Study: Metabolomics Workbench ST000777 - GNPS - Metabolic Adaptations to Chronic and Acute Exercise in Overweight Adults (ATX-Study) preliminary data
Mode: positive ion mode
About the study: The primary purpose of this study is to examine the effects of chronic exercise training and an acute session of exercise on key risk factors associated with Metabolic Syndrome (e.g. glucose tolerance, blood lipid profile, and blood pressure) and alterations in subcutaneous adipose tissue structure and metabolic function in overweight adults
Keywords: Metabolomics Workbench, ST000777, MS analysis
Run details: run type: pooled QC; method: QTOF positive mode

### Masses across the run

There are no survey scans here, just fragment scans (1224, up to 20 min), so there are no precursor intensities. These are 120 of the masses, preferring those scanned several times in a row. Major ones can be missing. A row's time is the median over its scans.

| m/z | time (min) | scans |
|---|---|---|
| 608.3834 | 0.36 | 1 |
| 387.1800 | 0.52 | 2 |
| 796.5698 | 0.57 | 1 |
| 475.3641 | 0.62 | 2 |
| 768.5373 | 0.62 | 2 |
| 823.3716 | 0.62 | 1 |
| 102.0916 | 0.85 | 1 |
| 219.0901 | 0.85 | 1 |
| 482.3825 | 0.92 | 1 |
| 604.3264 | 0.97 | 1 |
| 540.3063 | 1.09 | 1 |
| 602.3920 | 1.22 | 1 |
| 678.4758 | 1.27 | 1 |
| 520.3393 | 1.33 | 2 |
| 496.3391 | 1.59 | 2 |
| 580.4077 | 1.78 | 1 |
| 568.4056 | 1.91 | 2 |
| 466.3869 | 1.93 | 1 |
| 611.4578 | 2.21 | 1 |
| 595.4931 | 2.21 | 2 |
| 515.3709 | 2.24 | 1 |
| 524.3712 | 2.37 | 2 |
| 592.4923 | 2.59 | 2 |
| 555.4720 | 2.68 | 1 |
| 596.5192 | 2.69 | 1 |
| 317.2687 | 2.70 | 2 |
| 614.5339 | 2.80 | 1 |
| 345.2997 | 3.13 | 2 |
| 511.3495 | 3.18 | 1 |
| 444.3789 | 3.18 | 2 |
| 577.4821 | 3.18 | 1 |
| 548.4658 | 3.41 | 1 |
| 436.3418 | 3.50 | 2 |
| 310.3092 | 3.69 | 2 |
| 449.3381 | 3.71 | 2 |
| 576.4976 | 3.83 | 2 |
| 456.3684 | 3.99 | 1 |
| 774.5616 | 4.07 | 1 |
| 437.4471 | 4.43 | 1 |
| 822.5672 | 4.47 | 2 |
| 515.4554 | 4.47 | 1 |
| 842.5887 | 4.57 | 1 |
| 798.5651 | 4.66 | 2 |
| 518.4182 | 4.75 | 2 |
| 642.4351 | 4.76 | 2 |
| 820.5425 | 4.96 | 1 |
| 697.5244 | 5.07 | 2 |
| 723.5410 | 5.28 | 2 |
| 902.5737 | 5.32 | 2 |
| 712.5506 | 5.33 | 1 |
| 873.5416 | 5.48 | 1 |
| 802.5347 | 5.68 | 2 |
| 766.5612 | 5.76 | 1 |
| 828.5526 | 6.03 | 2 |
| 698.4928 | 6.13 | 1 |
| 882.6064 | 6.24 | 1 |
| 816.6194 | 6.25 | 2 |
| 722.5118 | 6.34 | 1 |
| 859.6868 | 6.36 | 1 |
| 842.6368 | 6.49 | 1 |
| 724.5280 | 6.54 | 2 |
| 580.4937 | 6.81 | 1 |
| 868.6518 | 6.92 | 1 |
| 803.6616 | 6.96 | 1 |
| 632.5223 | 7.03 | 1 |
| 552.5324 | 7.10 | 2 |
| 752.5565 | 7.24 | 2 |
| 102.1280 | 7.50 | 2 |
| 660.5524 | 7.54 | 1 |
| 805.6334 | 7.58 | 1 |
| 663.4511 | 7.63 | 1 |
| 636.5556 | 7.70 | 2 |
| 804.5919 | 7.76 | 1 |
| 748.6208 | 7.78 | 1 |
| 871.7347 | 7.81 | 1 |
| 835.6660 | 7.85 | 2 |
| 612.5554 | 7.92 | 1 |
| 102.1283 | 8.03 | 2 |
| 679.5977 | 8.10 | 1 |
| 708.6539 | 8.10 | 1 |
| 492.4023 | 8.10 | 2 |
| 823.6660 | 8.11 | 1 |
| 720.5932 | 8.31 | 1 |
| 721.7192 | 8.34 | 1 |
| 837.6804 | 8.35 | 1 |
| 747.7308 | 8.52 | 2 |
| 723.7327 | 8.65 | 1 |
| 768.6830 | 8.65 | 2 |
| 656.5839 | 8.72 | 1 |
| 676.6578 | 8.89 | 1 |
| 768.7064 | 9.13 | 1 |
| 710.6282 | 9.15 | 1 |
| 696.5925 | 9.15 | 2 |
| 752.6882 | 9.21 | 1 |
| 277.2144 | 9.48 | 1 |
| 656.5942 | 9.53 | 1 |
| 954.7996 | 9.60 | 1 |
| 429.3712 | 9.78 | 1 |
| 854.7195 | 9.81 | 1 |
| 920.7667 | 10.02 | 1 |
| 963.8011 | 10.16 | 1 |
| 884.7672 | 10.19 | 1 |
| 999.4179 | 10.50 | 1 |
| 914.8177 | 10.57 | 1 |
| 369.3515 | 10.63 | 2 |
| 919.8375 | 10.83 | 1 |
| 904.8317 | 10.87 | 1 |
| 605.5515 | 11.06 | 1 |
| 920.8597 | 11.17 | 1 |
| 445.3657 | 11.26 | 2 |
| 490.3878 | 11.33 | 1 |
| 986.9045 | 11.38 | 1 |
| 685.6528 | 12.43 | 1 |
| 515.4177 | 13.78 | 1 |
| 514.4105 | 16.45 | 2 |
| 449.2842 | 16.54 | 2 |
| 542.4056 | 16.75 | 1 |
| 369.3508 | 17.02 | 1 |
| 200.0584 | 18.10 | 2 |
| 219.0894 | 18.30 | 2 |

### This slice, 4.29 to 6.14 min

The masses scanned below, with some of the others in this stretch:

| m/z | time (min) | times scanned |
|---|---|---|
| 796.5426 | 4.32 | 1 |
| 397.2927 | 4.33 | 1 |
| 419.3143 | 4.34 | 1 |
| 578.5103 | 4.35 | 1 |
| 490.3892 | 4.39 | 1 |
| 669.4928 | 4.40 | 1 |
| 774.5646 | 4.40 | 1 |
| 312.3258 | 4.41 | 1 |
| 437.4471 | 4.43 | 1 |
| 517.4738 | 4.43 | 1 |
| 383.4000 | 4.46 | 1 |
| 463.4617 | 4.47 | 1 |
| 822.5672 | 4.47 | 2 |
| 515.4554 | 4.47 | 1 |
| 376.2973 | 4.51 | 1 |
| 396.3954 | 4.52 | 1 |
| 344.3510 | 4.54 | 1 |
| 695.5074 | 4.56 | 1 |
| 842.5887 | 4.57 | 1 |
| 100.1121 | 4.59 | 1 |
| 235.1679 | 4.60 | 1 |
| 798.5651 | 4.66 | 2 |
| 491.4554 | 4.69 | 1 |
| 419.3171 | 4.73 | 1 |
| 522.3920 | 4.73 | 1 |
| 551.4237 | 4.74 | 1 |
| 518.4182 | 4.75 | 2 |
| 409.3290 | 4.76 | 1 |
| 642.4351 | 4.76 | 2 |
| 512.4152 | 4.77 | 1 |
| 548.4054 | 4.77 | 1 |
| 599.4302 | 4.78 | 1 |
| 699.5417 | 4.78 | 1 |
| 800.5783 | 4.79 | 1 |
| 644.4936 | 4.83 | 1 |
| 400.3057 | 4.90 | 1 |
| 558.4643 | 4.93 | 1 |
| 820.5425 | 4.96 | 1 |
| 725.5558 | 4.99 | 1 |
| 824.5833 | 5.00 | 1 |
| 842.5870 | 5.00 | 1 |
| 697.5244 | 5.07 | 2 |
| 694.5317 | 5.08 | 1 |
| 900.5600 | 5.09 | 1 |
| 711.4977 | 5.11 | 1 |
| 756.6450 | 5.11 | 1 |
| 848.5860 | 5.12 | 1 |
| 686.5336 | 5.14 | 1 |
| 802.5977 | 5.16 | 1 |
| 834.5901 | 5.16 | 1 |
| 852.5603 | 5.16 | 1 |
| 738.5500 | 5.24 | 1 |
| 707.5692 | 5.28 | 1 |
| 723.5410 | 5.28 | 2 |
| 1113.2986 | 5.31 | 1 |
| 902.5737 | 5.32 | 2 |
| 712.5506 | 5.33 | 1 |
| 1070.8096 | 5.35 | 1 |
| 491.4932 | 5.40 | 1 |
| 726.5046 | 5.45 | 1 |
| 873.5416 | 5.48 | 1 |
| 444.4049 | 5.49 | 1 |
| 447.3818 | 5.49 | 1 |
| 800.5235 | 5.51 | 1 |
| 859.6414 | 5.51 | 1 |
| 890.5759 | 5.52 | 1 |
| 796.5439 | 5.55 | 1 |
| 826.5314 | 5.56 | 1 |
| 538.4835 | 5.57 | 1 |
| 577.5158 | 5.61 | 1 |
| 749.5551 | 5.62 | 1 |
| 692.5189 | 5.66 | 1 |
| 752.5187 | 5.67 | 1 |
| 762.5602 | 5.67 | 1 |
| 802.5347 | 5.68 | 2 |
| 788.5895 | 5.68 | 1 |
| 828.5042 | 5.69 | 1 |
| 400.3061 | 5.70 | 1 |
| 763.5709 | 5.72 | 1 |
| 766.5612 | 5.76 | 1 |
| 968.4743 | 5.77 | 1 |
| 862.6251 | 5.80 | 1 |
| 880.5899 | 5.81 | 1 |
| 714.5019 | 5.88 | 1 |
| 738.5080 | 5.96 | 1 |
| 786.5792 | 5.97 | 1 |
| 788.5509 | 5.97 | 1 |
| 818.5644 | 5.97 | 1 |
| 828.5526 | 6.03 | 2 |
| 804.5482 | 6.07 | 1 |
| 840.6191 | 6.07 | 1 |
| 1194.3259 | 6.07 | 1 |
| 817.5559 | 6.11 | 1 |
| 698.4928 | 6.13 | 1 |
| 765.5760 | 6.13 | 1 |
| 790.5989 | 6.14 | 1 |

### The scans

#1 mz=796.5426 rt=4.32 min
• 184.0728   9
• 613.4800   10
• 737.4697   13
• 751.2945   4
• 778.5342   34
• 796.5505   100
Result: Tentatively the lipid PC 34:2;O (C42H80NO9P, [M+Na]+). This ion alone may not settle the call.
Peaks: 737.4697: C39H71NaO9P+ loss of C3H9N; 778.5342: C42H78NNaO8P+ loss of H2O; 796.5505: precursor

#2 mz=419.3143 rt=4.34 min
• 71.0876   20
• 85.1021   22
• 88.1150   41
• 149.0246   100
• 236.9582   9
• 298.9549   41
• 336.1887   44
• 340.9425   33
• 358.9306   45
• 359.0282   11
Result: Ion C26H43O4+, likely [M+H]+ of C26H42O4; structure open.

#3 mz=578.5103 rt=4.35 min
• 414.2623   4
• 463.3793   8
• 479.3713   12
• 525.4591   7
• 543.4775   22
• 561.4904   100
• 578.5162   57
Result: Ion C36H68NO4+, likely [M+NH4]+ of C36H64O4; structure open. Class: Fatty Acyls.
Peaks: 463.3793: C29H51O4+ loss of C7H17N; 543.4775: C36H63O3+ loss of H2O + NH3; 561.4904: C36H65O4+ loss of NH3; 578.5162: precursor

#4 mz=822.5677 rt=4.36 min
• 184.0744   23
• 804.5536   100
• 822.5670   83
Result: Ion C46H81NO9P+, likely [M+H]+ of C46H80NO9P; structure open.
Peaks: 184.0744: C5H15NO4P+; 804.5536: C46H79NO8P+ loss of H2O; 822.5670: precursor

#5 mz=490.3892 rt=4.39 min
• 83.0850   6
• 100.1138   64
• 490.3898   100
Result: Ion formula probably C30H52NO4+. A better scan would help confirm this.

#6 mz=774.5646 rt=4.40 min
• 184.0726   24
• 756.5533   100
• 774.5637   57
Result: Appears at about the same time as scan 1, and the two masses fit one molecule, C42H80NO9P, as [M+Na]+ there and [M+H]+ here. Probably PC 34:2;O, C42H80NO9P, as [M+H]+.
Peaks: 184.0726: C5H15NO4P+; 756.5533: C42H79NO8P+ loss of H2O; 774.5637: precursor

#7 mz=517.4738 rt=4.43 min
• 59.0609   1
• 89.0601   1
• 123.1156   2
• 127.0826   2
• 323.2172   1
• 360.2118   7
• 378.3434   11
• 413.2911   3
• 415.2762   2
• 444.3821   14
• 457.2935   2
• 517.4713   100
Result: By mass alone: 89.0601 C4H9O2+, 59.0609 C2H7N2+.

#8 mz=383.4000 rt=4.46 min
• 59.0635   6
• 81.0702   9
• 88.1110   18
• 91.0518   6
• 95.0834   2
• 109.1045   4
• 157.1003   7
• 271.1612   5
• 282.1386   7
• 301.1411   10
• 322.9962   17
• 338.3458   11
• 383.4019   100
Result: Ion formula probably C24H51N2O+. A better scan would help confirm this.

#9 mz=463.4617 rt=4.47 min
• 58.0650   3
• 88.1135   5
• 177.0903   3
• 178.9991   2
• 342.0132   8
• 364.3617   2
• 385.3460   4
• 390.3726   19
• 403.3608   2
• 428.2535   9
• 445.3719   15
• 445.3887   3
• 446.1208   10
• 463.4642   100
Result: By mass alone: 58.0650 C3H8N+.

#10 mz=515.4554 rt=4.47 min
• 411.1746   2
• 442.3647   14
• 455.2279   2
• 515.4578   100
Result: Ion formula probably C33H59N2O2+. A better scan would help confirm this.

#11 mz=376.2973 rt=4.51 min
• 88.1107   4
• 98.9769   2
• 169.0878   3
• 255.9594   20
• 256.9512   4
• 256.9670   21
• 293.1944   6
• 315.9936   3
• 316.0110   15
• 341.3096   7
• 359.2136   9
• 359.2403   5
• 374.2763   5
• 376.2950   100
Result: Ion formula probably C22H43KNO+. This ion alone may not settle the call.

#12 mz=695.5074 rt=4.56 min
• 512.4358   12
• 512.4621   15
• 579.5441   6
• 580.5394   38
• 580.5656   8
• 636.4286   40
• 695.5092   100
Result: Ion formula probably C37H73N2NaO6P+. This ion alone may not settle the call.

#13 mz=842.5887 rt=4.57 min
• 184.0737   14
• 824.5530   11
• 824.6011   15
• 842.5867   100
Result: Ion formula probably C46H85NO10P+.
Peaks: 184.0737: C5H15NO4P+; 824.5530: C46H81O10P+•; 842.5867: precursor

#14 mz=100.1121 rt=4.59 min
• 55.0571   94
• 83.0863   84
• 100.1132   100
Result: Ion formula C6H14N+; adduct and structure open.

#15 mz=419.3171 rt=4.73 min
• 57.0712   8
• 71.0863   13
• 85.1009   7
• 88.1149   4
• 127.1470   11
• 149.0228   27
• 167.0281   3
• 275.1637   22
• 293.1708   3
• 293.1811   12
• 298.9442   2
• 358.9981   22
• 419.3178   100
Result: Ion C26H43O4+, likely [M+H]+ of C26H42O4; structure open. Class: Benzene and substituted derivatives. A better scan would help confirm this.
Peaks: 71.0863: C5H11+; 85.1009: C6H13+; 149.0228: C8H5O3+; 275.1637: C17H23O3+ loss of C9H20O; 419.3178: precursor

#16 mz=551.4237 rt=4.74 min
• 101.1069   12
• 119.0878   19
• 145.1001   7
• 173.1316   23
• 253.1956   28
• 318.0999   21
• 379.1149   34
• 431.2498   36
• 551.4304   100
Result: Ion formula probably C40H55O+.

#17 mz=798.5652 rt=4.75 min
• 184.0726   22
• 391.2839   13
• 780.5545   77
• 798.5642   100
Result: Ion C44H81NO9P+, likely [M+H]+ of C44H80NO9P; structure open.
Peaks: 184.0726: C5H15NO4P+; 391.2839: C24H39O4+; 780.5545: C44H79NO8P+ loss of H2O; 798.5642: precursor

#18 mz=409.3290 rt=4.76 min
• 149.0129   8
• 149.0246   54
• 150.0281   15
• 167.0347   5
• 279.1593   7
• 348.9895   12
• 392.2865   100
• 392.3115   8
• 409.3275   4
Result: Ion formula probably C25H45O4+. This ion alone may not settle the call. Much of the strong signal is not assigned to this ion.

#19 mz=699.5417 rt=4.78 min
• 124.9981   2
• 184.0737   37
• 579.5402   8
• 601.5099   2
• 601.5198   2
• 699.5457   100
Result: SM 34:3;O2, C39H75N2O6P, [M+H]+; sphingomyelin by its class-specific fragments. Only the total of carbons and double bonds is known.
Peaks: 124.9981: C4HN2O3+; 184.0737: C5H15NO4P+; 601.5099: C34H70N2O4P+ loss of C5H6O2; 699.5457: precursor

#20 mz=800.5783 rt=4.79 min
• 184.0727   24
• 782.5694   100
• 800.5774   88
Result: Tentatively the lipid PC 36:3;O (C44H82NO9P, [M+H]+).
Peaks: 184.0727: C5H15NO4P+; 782.5694: C44H81NO8P+ loss of H2O; 800.5774: precursor

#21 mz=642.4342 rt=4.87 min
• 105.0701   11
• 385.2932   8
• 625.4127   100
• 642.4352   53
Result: Ion formula probably C38H60NO7+.
Candidates for C38H56O7 [M+NH4]+, with the chance of each: CCCCCCCCCCCCCCCC(=O)OCC(O)C1OC(c2ccc(C)cc2)OC2COC(c3ccc(C)cc3)OC21 (in silico): 0.10; none of these: 0.90
Peaks: 105.0701: C8H9+; 385.2932: C22H41O5+; 625.4127: C38H57O7+ loss of NH3; 642.4352: precursor

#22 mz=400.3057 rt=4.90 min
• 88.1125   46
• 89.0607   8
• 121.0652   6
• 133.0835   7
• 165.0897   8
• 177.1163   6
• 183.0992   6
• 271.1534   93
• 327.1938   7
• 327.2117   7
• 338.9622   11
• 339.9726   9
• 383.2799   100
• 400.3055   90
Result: Ion formula probably C22H42NO5+. This spectrum alone may not be enough to confirm it.
Peaks: 121.0652: C8H9O+; 271.1534: C14H23O5+ loss of C8H19N; 383.2799: C22H39O5+ loss of NH3; 400.3055: precursor

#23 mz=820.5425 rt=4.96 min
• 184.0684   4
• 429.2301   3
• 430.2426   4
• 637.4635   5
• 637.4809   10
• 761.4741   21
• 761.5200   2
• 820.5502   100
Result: Ion formula probably C44H80NNaO9P+.
Peaks: 761.4741: C41H71NaO9P+ loss of C3H9N; 820.5502: precursor

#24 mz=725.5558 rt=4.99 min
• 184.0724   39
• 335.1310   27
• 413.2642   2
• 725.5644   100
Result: Ion C41H78N2O6P+, likely [M+H]+ of C41H77N2O6P; structure open.
Peaks: 184.0724: C5H15NO4P+; 725.5644: precursor

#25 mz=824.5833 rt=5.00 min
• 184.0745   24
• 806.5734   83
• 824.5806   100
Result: Tentatively the lipid PC 38:5;O (C46H82NO9P, [M+H]+).
Peaks: 184.0745: C5H15NO4P+; 806.5734: C46H81NO8P+ loss of H2O; 824.5806: precursor

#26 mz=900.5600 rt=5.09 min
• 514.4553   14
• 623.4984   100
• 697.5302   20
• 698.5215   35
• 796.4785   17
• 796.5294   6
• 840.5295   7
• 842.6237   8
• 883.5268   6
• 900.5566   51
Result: Ion formula probably C47H83NO13P+.
Peaks: 698.5215: C39H72NO9+; 796.4785: C42H71NO11P+ loss of C5H12O2; 796.5294: C40H79NO12P+ loss of C7H4O; 900.5566: precursor

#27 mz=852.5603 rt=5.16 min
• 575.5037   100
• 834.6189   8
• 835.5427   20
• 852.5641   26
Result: phosphatidylinositol; PI 34:2; C43H79O13P; [M+NH4]+.
Peaks: 575.5037: C37H67O4+; 852.5641: precursor

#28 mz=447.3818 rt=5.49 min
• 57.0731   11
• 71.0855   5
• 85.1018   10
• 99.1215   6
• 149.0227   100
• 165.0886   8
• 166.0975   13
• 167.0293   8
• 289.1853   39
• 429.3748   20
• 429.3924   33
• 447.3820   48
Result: By mass alone: 85.1018 C6H13+, 71.0855 C5H11+.

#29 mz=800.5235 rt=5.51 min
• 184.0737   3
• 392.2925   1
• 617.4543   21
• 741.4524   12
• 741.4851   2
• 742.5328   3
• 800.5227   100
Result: Tentatively the lipid PC 36:6 (C44H76NO8P, [M+Na]+).

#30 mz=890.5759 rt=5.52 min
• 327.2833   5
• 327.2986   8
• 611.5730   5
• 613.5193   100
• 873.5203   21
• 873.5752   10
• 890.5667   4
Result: [M+NH4]+ of PI 37:4, C46H81O13P (rule-based lipid annotation).
Peaks: 611.5730: C42H75O2+; 613.5193: C40H69O4+; 890.5667: precursor

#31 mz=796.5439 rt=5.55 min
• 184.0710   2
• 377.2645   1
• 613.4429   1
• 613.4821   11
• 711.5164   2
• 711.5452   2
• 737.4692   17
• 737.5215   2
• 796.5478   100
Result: [M+Na]+ of PC 34:2;O, C42H80NO9P.
Peaks: 377.2645: C21H38NaO4+; 737.4692: C39H71NaO9P+ loss of C3H9N; 796.5478: precursor

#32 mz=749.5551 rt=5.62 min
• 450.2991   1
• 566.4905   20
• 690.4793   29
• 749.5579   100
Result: Ion C41H79N2NaO6P+, likely [M+Na]+ of C41H79N2O6P; structure open. Class: Sphingolipids.
Peaks: 450.2991: C22H45NO6P+; 690.4793: C38H70NNaO6P+ loss of C3H9N; 749.5579: precursor

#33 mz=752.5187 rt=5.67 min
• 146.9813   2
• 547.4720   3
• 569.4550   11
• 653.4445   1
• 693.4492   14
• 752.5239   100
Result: Ion C40H76NNaO8P+, likely [M+Na]+ of C40H76NO8P; structure open.
Peaks: 146.9813: C2H5NaO4P+; 693.4492: C37H67NaO8P+ loss of C3H9N; 752.5239: precursor

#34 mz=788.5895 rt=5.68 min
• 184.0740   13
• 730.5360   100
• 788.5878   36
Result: Ion formula probably C42H83N3O8P+.
Candidates for C42H82N3O8P [M+H]+, with the chance of each: CCCCCCCCCCCCCCCC(=O)OCC(COP(=O)([O-])OCC[N+](C)(C)C)OC(=O)CCCCCCCCCCCCC1(CCCC)N=N1: 0.14; CCCCCCCCCCCCCCCCCC(=O)OCC(COP(=O)([O-])OCC[N+](C)(C)C)OC(=O)CCCCCCCCCCC1(CCCC)N=N1: 0.05; CCCCCCCCCCCCCCCCCC(=O)OCC(COP(=O)([O-])OCC[N+](C)(C)C)OC(=O)CCCCC1(CCCCCCCCCC)N=N1: 0.03; none of these: 0.78
Peaks: 184.0740: C5H15NO4P+; 730.5360: C40H77NO8P+ loss of C2H6N2; 788.5878: precursor

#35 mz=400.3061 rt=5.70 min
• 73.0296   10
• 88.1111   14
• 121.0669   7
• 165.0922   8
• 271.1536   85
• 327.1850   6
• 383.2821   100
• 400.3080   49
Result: Ion formula probably C22H42NO5+. A better scan would help confirm this.

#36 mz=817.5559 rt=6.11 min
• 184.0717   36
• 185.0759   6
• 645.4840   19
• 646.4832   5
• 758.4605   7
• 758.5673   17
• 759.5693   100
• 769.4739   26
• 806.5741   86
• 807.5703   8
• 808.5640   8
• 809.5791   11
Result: Ion formula probably C45H80NNaO8P+. The selected precursor is its M+1 isotope peak.

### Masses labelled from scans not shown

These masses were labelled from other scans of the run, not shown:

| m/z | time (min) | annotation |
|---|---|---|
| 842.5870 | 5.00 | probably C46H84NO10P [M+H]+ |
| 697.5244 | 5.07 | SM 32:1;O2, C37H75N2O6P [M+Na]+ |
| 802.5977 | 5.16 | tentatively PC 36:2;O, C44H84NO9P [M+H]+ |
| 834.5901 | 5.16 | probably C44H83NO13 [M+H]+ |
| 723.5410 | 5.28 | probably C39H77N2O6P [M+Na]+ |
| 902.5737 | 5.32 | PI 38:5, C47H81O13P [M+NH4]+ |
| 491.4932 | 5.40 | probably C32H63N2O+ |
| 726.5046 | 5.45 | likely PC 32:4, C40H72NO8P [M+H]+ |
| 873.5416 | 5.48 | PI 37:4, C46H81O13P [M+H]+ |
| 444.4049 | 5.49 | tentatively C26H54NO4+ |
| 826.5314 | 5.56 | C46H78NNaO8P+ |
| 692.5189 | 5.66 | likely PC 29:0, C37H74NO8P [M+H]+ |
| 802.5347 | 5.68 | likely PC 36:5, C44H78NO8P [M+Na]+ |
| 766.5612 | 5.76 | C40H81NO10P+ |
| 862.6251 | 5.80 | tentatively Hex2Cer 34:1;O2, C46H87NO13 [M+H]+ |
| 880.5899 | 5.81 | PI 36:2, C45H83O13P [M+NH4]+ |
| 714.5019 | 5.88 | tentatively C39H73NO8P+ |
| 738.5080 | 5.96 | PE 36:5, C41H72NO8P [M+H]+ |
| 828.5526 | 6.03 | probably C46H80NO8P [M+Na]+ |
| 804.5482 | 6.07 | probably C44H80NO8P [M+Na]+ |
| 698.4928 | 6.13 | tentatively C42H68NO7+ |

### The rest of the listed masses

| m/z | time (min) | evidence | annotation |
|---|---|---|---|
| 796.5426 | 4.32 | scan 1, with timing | probably [M+Na]+ of the molecule that gives 774.5646 (likely PC 34:2;O) |
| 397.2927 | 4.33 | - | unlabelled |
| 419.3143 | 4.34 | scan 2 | probably C26H42O4 [M+H]+ |
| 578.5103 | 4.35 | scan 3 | probably C36H64O4 [M+NH4]+ |
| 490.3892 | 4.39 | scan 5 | tentatively C30H52NO4+ |
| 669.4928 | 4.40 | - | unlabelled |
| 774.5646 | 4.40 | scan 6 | likely PC 34:2;O, C42H80NO9P [M+H]+ |
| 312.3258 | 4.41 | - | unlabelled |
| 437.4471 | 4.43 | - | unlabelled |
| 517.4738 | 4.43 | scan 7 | unlabelled |
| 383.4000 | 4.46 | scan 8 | tentatively C24H51N2O+ |
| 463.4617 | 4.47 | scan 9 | unlabelled |
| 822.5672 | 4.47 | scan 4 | probably C46H80NO9P [M+H]+ |
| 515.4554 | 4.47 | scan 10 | tentatively C33H59N2O2+ |
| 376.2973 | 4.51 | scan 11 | tentatively C22H43KNO+ |
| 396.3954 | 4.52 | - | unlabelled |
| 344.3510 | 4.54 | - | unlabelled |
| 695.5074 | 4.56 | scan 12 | tentatively C37H73N2NaO6P+ |
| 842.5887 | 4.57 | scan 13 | tentatively C46H85NO10P+ |
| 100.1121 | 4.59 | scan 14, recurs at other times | probably C6H14N+ (perhaps background, or a peak's tail) |
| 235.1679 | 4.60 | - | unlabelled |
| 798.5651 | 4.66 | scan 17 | probably C44H80NO9P [M+H]+ |
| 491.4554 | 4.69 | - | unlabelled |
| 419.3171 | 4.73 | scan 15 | probably C26H42O4 [M+H]+ |
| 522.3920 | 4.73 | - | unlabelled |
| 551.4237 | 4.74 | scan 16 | tentatively C40H55O+ |
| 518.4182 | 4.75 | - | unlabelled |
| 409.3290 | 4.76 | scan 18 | tentatively C25H45O4+ (the spectrum may be mixed) |
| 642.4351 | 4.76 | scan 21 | tentatively C38H60NO7+ |
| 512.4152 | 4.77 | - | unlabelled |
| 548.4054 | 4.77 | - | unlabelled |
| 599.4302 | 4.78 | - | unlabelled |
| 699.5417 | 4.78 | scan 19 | SM 34:3;O2, C39H75N2O6P [M+H]+ |
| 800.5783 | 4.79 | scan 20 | tentatively PC 36:3;O, C44H82NO9P [M+H]+ |
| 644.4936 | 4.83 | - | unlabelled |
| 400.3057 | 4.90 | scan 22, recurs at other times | tentatively C22H42NO5+ (perhaps background, or a peak's tail) |
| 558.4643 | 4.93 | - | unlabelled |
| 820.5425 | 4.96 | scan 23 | tentatively C44H80NNaO9P+ |
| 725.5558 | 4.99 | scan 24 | probably C41H77N2O6P [M+H]+ |
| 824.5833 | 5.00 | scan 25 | tentatively PC 38:5;O, C46H82NO9P [M+H]+ |
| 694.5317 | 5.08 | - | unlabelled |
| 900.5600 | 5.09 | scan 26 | tentatively C47H83NO13P+ |
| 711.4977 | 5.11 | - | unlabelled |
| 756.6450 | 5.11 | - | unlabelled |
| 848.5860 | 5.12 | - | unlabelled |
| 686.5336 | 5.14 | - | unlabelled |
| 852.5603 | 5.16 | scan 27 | PI 34:2, C43H79O13P [M+NH4]+ |
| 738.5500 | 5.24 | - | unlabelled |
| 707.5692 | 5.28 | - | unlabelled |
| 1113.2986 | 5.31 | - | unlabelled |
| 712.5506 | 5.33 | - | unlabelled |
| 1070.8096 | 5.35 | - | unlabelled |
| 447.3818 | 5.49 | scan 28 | unlabelled |
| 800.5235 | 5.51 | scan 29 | tentatively PC 36:6, C44H76NO8P [M+Na]+ |
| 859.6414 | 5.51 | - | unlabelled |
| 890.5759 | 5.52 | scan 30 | PI 37:4, C46H81O13P [M+NH4]+ |
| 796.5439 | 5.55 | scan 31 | PC 34:2;O, C42H80NO9P [M+Na]+ |
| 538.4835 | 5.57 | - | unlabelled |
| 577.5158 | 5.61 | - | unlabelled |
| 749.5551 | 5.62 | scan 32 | probably C41H79N2O6P [M+Na]+ |
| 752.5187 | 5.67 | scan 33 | probably C40H76NO8P [M+Na]+ |
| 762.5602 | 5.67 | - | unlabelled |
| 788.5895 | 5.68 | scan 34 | tentatively C42H83N3O8P+ |
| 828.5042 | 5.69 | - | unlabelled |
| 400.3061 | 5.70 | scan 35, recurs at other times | tentatively C22H42NO5+ (perhaps background, or a peak's tail) |
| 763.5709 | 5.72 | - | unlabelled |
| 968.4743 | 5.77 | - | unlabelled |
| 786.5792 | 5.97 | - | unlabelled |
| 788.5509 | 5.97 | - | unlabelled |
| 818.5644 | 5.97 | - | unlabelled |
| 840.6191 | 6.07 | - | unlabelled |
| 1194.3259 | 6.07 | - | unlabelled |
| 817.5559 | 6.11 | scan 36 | perhaps an isotope peak of C45H80NNaO8P+ |
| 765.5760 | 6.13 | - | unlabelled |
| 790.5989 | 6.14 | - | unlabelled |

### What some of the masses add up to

- At 4.40 min, 2 masses probably come from one molecule, likely PC 34:2;O (C42H80NO9P): 774.5646 [M+H]+ and 796.5426 [M+Na]+.